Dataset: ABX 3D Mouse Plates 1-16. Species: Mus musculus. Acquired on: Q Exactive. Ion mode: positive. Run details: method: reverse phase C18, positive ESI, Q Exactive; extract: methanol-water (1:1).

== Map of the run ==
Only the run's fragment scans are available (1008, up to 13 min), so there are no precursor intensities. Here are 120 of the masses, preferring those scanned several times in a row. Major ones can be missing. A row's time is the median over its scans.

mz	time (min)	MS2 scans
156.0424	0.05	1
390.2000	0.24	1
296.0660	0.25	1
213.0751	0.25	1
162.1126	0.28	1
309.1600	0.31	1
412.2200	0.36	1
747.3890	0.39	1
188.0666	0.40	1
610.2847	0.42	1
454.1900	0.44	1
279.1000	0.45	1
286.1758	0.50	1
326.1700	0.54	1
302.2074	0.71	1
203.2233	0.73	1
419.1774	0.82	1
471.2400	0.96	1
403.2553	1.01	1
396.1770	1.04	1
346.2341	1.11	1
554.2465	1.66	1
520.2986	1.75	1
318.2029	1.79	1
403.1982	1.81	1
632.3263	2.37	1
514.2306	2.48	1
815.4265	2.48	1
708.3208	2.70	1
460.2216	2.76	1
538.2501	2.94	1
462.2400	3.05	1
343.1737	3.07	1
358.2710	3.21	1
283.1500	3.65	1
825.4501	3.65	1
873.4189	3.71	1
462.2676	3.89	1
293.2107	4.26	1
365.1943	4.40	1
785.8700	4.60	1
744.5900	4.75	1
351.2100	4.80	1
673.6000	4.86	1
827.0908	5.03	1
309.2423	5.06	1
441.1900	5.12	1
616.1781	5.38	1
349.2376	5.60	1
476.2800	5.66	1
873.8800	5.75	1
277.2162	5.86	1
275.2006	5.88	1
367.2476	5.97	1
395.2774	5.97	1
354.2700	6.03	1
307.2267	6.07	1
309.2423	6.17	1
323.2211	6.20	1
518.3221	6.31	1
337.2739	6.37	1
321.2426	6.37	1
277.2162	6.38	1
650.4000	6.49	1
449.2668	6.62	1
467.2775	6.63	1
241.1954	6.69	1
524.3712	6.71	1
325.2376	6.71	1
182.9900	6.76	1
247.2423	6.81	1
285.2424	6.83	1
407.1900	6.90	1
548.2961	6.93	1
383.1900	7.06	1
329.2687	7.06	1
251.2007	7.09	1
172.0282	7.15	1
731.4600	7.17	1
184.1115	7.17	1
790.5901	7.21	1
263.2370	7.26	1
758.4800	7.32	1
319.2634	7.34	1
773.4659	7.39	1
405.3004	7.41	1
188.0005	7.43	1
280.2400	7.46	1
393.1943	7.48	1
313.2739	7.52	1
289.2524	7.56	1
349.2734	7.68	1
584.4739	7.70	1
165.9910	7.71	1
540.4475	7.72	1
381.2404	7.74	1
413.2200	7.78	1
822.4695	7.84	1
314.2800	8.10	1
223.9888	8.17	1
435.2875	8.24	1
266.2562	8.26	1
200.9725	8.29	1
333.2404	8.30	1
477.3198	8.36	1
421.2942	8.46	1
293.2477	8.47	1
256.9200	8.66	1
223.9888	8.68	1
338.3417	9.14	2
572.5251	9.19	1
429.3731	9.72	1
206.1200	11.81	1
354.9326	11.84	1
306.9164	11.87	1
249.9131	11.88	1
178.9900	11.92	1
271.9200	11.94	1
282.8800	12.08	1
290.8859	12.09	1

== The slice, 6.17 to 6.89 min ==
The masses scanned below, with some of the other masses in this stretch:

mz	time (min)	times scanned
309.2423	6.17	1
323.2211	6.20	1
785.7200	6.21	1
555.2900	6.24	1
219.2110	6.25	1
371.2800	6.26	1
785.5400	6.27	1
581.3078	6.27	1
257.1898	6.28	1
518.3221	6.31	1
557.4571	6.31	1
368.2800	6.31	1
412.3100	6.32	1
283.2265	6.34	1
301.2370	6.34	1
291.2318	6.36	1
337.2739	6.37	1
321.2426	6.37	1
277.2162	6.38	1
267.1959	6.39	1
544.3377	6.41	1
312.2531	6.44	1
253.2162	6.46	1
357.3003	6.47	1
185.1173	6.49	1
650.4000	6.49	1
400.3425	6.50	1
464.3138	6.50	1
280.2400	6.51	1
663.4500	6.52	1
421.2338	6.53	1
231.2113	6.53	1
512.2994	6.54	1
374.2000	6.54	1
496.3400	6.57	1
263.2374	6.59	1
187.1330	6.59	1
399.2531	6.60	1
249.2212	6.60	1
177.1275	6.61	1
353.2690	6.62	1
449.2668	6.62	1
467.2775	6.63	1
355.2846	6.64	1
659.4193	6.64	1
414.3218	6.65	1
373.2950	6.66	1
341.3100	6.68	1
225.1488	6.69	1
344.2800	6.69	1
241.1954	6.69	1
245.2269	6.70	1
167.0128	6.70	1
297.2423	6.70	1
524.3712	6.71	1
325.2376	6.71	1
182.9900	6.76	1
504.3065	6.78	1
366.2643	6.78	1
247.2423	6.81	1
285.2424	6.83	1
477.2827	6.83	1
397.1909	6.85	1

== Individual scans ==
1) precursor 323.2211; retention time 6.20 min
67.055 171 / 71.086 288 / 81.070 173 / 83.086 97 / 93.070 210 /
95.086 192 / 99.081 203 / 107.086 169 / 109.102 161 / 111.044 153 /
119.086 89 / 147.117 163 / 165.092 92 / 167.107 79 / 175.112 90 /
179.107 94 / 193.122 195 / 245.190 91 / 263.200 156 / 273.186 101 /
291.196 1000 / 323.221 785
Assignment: Neutral losses: CH4O to 291.196, C2H4O2 to 263.200. Peaks explained: 291.196 C18H27O3+, 71.086 C5H11+. Ion C19H31O4+, likely [M+H]+ of C19H30O4; structure open. Confidence 0.79.

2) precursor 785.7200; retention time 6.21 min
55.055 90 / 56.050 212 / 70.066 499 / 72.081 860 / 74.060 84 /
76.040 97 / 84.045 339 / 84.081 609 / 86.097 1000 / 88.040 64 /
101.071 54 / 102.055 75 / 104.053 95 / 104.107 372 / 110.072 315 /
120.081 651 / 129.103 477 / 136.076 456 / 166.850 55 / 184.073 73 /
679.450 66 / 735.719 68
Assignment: By mass alone: 120.081 C8H10N+, 86.097 C5H12N+, 84.081 C5H10N+, 72.081 C4H10N+, 70.066 C4H8N+. No formula scored well. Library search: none.

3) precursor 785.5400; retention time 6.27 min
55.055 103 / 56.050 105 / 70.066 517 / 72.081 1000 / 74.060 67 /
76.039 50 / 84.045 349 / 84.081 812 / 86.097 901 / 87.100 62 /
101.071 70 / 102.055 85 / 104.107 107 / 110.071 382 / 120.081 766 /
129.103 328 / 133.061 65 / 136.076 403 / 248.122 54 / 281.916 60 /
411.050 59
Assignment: By mass alone: 120.081 C8H10N+, 86.097 C5H12N+, 84.081 C5H10N+, 72.081 C4H10N+, 70.066 C4H8N+. No formula scored well. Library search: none.

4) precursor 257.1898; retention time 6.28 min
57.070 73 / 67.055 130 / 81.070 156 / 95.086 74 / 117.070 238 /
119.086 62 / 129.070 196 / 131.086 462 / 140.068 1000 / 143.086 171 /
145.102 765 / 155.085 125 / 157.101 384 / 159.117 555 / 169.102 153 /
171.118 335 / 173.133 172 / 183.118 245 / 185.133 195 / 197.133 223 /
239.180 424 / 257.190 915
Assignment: Neutral losses: H2O to 239.180. Assigned product ions: 159.117 C12H15+, 145.102 C11H13+, 131.086 C10H11+. Composition C18H25O+; not identified further. Confidence 1.00.

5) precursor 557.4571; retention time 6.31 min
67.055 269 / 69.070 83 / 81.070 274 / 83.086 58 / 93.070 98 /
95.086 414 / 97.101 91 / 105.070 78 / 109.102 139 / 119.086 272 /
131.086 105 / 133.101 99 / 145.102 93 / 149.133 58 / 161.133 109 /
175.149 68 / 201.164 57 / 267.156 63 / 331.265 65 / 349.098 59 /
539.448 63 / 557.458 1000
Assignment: Assigned ions: 95.086 C7H11+, 81.070 C6H9+. Composition C36H61O4+; not identified further. Confidence 1.00. Class: Fatty Acyls.

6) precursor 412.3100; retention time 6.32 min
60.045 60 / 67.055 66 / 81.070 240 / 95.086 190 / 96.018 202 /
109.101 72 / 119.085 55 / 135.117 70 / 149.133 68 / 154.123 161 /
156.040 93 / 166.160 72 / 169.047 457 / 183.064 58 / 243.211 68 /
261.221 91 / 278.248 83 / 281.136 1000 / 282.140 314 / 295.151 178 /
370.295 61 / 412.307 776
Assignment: By mass alone: 154.123 C9H16NO+, 135.117 C10H15+, 109.101 C8H13+, 95.086 C7H11+, 81.070 C6H9+. No formula scored well. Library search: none.

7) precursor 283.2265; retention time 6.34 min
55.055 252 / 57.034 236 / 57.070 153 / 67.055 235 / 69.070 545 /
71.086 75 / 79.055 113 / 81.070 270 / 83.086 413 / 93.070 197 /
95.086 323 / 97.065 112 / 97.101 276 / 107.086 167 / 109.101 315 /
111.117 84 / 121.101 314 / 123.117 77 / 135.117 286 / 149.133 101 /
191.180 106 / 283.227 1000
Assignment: Composition C17H31O3+; not identified further. Confidence 1.00. Class: Glycerolipids.

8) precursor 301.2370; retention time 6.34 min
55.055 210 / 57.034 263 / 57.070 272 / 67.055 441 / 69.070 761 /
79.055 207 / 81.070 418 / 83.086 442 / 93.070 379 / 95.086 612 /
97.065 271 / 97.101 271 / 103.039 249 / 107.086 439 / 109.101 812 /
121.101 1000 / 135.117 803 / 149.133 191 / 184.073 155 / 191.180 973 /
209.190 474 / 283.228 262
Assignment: Peaks explained: 191.180 C14H23+, 135.117 C10H15+, 121.101 C9H13+, 109.101 C8H13+. Tentatively the lipid MG 14:1 (C17H32O4, [M+H]+). Confidence 0.55.

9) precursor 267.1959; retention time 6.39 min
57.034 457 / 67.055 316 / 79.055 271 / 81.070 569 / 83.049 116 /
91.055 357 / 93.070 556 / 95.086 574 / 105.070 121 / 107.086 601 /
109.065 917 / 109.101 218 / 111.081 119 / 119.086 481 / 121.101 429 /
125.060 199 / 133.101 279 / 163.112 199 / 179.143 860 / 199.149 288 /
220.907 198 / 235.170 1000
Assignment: Peaks explained: 235.170 C15H23O2+, 109.065 C7H9O+. Composition C16H27O3+; not identified further. Confidence 0.99.

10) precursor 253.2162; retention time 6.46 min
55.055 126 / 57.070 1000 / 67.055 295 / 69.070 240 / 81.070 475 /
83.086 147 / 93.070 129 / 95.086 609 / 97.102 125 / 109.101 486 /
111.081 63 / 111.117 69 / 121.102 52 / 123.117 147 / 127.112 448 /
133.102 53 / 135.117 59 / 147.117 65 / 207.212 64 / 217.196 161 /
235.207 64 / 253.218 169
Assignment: Fragments: 109.101 C8H13+, 95.086 C7H11+, 57.070 C4H9+. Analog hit: 9,10-Dihydroxystearic acid | CCCCCCCCC(O)C(O)CCCCCCCC(=O)O | [M+H-2H2O]+ | delta -28.0313 | -C2H4. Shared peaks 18, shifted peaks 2. Ion formula C16H29O2+. The formula is firmer than the structure.

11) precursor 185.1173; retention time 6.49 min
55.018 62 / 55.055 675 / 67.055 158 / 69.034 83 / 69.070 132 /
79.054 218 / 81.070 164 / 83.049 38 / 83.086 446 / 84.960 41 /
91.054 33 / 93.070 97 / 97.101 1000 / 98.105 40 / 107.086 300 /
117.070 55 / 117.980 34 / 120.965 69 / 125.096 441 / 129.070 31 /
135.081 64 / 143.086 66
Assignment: Peaks explained: 97.101 C7H13+, 55.055 C4H7+. Composition C10H17O3+; not identified further. Confidence 1.00.

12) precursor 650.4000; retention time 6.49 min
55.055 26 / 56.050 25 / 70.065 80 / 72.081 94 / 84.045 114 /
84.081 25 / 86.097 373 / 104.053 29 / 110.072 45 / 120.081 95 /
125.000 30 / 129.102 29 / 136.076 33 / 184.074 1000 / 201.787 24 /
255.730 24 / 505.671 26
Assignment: Assigned ions: 184.074 C5H15NO4P+, 86.097 C5H12N+, 84.045 C4H6NO+. Likely the lipid PC 24:2;O2 (C32H61NO10P, [M]+). Confidence 0.90.

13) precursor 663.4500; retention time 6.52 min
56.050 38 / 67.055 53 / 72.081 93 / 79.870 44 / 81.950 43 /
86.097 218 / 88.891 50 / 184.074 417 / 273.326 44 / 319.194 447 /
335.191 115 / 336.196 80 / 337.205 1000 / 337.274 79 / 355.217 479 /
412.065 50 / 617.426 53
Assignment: By mass alone: 86.097 C5H12N+, 72.081 C4H10N+, 67.055 C5H7+. No formula scored well. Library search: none.

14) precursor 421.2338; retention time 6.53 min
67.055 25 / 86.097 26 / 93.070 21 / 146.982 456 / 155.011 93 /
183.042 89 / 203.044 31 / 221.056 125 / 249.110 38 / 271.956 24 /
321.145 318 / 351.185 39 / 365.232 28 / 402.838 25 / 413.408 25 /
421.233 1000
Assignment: Assigned ions: 321.145 C12H27NaO6P+, 221.056 C6H15NaO5P+, 146.982 C2H5NaO4P+. [M+Na]+ of C18H39O7P, probably Tri(butoxyethyl)phosphate, CCCCOCCOP(=O)(OCCOCCCC)OCCOCCCC. Confidence 0.83. Class: Organic phosphoric acids and derivatives.
Chance of each structure for C18H39O7P [M+Na]+: Tri(butoxyethyl)phosphate, CCCCOCCOP(=O)(OCCOCCCC)OCCOCCCC, p=0.83; tris[2-(2-methylpropoxy)ethyl] phosphate, CC(C)COCCOP(=O)(OCCOCC(C)C)OCCOCC(C)C, p=0.03; something else, p=0.14

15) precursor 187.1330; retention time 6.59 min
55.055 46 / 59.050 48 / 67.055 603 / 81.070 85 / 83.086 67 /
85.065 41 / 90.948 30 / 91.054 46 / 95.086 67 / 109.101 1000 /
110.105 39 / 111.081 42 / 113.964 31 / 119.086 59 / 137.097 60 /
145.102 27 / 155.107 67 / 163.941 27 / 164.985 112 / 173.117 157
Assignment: Assigned ions: 109.101 C8H13+, 67.055 C5H7+. Ion C10H19O3+, likely [M+H]+ of C10H18O3; structure open. Confidence 0.98.
Chance of each structure for C10H18O3 [M+H]+: Methyl 9-oxononanoate, COC(=O)CCCCCCCC=O, p=0.33; something else, p=0.67

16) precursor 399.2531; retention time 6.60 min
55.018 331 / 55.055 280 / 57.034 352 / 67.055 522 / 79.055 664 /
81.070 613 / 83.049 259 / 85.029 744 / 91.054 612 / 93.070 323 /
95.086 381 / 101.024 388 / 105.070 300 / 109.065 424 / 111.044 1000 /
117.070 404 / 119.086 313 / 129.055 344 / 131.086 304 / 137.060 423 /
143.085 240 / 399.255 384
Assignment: Comes out with scan 14, and the two masses fit one molecule, C18H39O7P, as [M+Na]+ there and [M+H]+ here. Without that clue: Peaks explained: 111.044 C6H7O2+, 85.029 C4H5O2+, 81.070 C6H9+, 79.055 C6H7+. Formula only (level 4): ion C25H35O4+; adduct uncertain.

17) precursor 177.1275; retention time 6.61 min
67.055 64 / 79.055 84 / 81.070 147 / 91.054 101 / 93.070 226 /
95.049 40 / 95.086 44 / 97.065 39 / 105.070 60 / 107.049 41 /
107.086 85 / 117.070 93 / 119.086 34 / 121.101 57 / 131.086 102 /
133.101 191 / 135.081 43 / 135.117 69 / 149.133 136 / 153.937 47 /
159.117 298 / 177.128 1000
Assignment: Fragments: 159.117 C12H15+, 149.133 C11H17+, 133.101 C10H13+, 131.086 C10H11+, 93.070 C7H9+, 81.070 C6H9+. Composition C12H17O+; not identified further. Confidence 1.00.

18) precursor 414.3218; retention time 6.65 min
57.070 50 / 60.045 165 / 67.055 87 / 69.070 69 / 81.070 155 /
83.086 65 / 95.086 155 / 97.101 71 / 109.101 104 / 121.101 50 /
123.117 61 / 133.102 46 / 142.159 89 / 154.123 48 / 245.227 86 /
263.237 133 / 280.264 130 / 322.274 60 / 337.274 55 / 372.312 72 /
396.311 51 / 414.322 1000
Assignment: Composition C23H44NO5+; not identified further. Confidence 0.99.

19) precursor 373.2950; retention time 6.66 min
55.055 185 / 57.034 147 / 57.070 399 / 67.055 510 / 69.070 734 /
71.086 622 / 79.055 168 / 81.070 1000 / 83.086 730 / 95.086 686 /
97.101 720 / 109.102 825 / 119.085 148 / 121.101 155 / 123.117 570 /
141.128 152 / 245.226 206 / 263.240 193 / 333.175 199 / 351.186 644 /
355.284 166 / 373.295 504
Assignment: Neutral losses: H2O to 355.284. Fragment formulas: 109.102 C8H13+, 83.086 C6H11+, 81.070 C6H9+, 69.070 C5H9+. Tentatively the lipid MG 18:1;O (C21H40O5, [M+H]+). Confidence 0.54.

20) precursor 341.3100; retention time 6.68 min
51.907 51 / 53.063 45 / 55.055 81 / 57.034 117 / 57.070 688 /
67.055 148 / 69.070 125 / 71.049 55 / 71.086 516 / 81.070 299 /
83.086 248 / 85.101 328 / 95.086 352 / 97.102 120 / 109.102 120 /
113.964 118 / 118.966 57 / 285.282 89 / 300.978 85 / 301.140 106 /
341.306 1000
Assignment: By mass alone: 95.086 C7H11+, 85.101 C6H13+, 81.070 C6H9+, 71.086 C5H11+, 57.070 C4H9+. No formula scored well. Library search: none.

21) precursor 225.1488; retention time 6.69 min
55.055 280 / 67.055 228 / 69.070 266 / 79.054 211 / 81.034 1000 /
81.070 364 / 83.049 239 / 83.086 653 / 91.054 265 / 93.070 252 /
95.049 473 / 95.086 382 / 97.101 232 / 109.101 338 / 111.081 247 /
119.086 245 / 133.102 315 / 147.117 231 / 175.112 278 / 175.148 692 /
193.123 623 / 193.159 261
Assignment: Assigned product ions: 83.086 C6H11+, 81.034 C5H5O+. Composition C13H21O3+; not identified further. Confidence 1.00. Class: Fatty Acyls.

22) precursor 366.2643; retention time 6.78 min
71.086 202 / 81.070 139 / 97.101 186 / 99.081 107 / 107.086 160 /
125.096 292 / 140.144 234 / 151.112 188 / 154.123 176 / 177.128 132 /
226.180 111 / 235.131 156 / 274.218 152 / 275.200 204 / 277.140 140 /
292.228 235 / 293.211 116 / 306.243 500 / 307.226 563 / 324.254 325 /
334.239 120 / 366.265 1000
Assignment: Fragment formulas: 324.254 C19H34NO3+, 307.226 C19H31O3+, 306.243 C19H32NO2+, 125.096 C8H13O+. Composition C21H36NO4+; not identified further. Confidence 0.99.

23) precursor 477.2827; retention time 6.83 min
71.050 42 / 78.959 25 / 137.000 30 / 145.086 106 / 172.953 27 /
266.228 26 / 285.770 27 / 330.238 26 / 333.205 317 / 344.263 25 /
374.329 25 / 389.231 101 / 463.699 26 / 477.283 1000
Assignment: Tentative composition C25H42NaO7+. Confidence 0.80.

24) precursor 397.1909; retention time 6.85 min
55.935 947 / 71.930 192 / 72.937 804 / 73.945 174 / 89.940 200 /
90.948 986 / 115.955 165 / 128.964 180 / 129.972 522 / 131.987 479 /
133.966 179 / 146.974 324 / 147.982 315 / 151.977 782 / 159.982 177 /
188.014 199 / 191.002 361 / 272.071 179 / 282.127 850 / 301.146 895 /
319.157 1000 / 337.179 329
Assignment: Probably not a sample metabolite as such: iron adduct ion, FeC16H38N2O3Cl+. Confidence 0.81.

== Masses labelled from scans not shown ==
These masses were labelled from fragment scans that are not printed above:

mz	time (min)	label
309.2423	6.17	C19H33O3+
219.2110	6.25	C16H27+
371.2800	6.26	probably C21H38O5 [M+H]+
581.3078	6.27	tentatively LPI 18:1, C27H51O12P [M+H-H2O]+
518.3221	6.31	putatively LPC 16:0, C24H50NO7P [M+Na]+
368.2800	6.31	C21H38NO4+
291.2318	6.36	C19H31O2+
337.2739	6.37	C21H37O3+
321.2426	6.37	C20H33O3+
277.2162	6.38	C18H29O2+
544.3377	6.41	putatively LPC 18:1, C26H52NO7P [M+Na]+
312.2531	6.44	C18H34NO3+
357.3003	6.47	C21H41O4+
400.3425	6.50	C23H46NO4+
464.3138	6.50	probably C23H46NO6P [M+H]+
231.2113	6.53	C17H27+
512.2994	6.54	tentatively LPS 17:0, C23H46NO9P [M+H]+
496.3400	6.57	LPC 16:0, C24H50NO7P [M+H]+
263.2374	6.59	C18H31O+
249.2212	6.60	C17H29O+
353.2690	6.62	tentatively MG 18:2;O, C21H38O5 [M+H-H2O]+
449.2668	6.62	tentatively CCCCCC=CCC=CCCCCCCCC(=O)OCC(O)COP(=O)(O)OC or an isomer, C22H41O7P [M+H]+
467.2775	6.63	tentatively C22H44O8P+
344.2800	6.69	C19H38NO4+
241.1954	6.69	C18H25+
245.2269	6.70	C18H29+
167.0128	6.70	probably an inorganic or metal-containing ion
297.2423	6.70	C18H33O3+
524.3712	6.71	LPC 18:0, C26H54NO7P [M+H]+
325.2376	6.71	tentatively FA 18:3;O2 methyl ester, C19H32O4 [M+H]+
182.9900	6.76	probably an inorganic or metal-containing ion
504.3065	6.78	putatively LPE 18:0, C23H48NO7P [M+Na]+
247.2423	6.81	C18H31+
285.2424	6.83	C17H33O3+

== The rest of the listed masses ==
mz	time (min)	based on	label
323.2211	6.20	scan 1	probably C19H30O4 [M+H]+
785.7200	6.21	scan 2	not assigned
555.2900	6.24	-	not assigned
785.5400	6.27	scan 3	not assigned
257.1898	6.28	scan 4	C18H25O+
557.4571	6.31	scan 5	C36H61O4+
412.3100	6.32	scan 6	not assigned
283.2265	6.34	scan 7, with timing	probably [M+H-H2O]+ of the molecule that gives 301.2370 (tentatively MG 14:1)
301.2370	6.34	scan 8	tentatively MG 14:1, C17H32O4 [M+H]+
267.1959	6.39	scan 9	C16H27O3+
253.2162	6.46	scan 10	C16H29O2+
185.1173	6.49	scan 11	C10H17O3+
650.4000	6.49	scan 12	likely PC 24:2;O2, C32H61NO10P [M]+
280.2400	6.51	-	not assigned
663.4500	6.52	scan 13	not assigned
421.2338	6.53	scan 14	likely Tri(butoxyethyl)phosphate, C18H39O7P [M+Na]+, usually a lab contaminant
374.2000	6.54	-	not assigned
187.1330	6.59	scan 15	probably C10H18O3 [M+H]+
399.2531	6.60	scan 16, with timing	C25H35O4+, though it may just be [M+H]+ of the molecule that gives 421.2338 (likely Tri(butoxyethyl)phosphate), usually a lab contaminant
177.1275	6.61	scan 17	C12H17O+
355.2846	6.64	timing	probably [M+H-H2O]+ of the molecule that gives 373.2950 (tentatively MG 18:1;O)
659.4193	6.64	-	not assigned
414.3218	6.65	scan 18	C23H44NO5+
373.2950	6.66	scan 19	tentatively MG 18:1;O, C21H40O5 [M+H]+
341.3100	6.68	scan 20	not assigned
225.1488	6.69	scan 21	C13H21O3+
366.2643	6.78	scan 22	C21H36NO4+
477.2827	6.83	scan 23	tentatively C25H42NaO7+
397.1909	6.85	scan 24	probably an iron adduct ion

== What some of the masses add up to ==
- At 6.34 min, 2 masses probably come from one molecule, tentatively MG 14:1 (C17H32O4): 301.2370 [M+H]+ and 283.2265 [M+H-H2O]+.
- At 6.66 min, 2 masses probably come from one molecule, tentatively MG 18:1;O (C21H40O5): 373.2950 [M+H]+ and 355.2846 [M+H-H2O]+.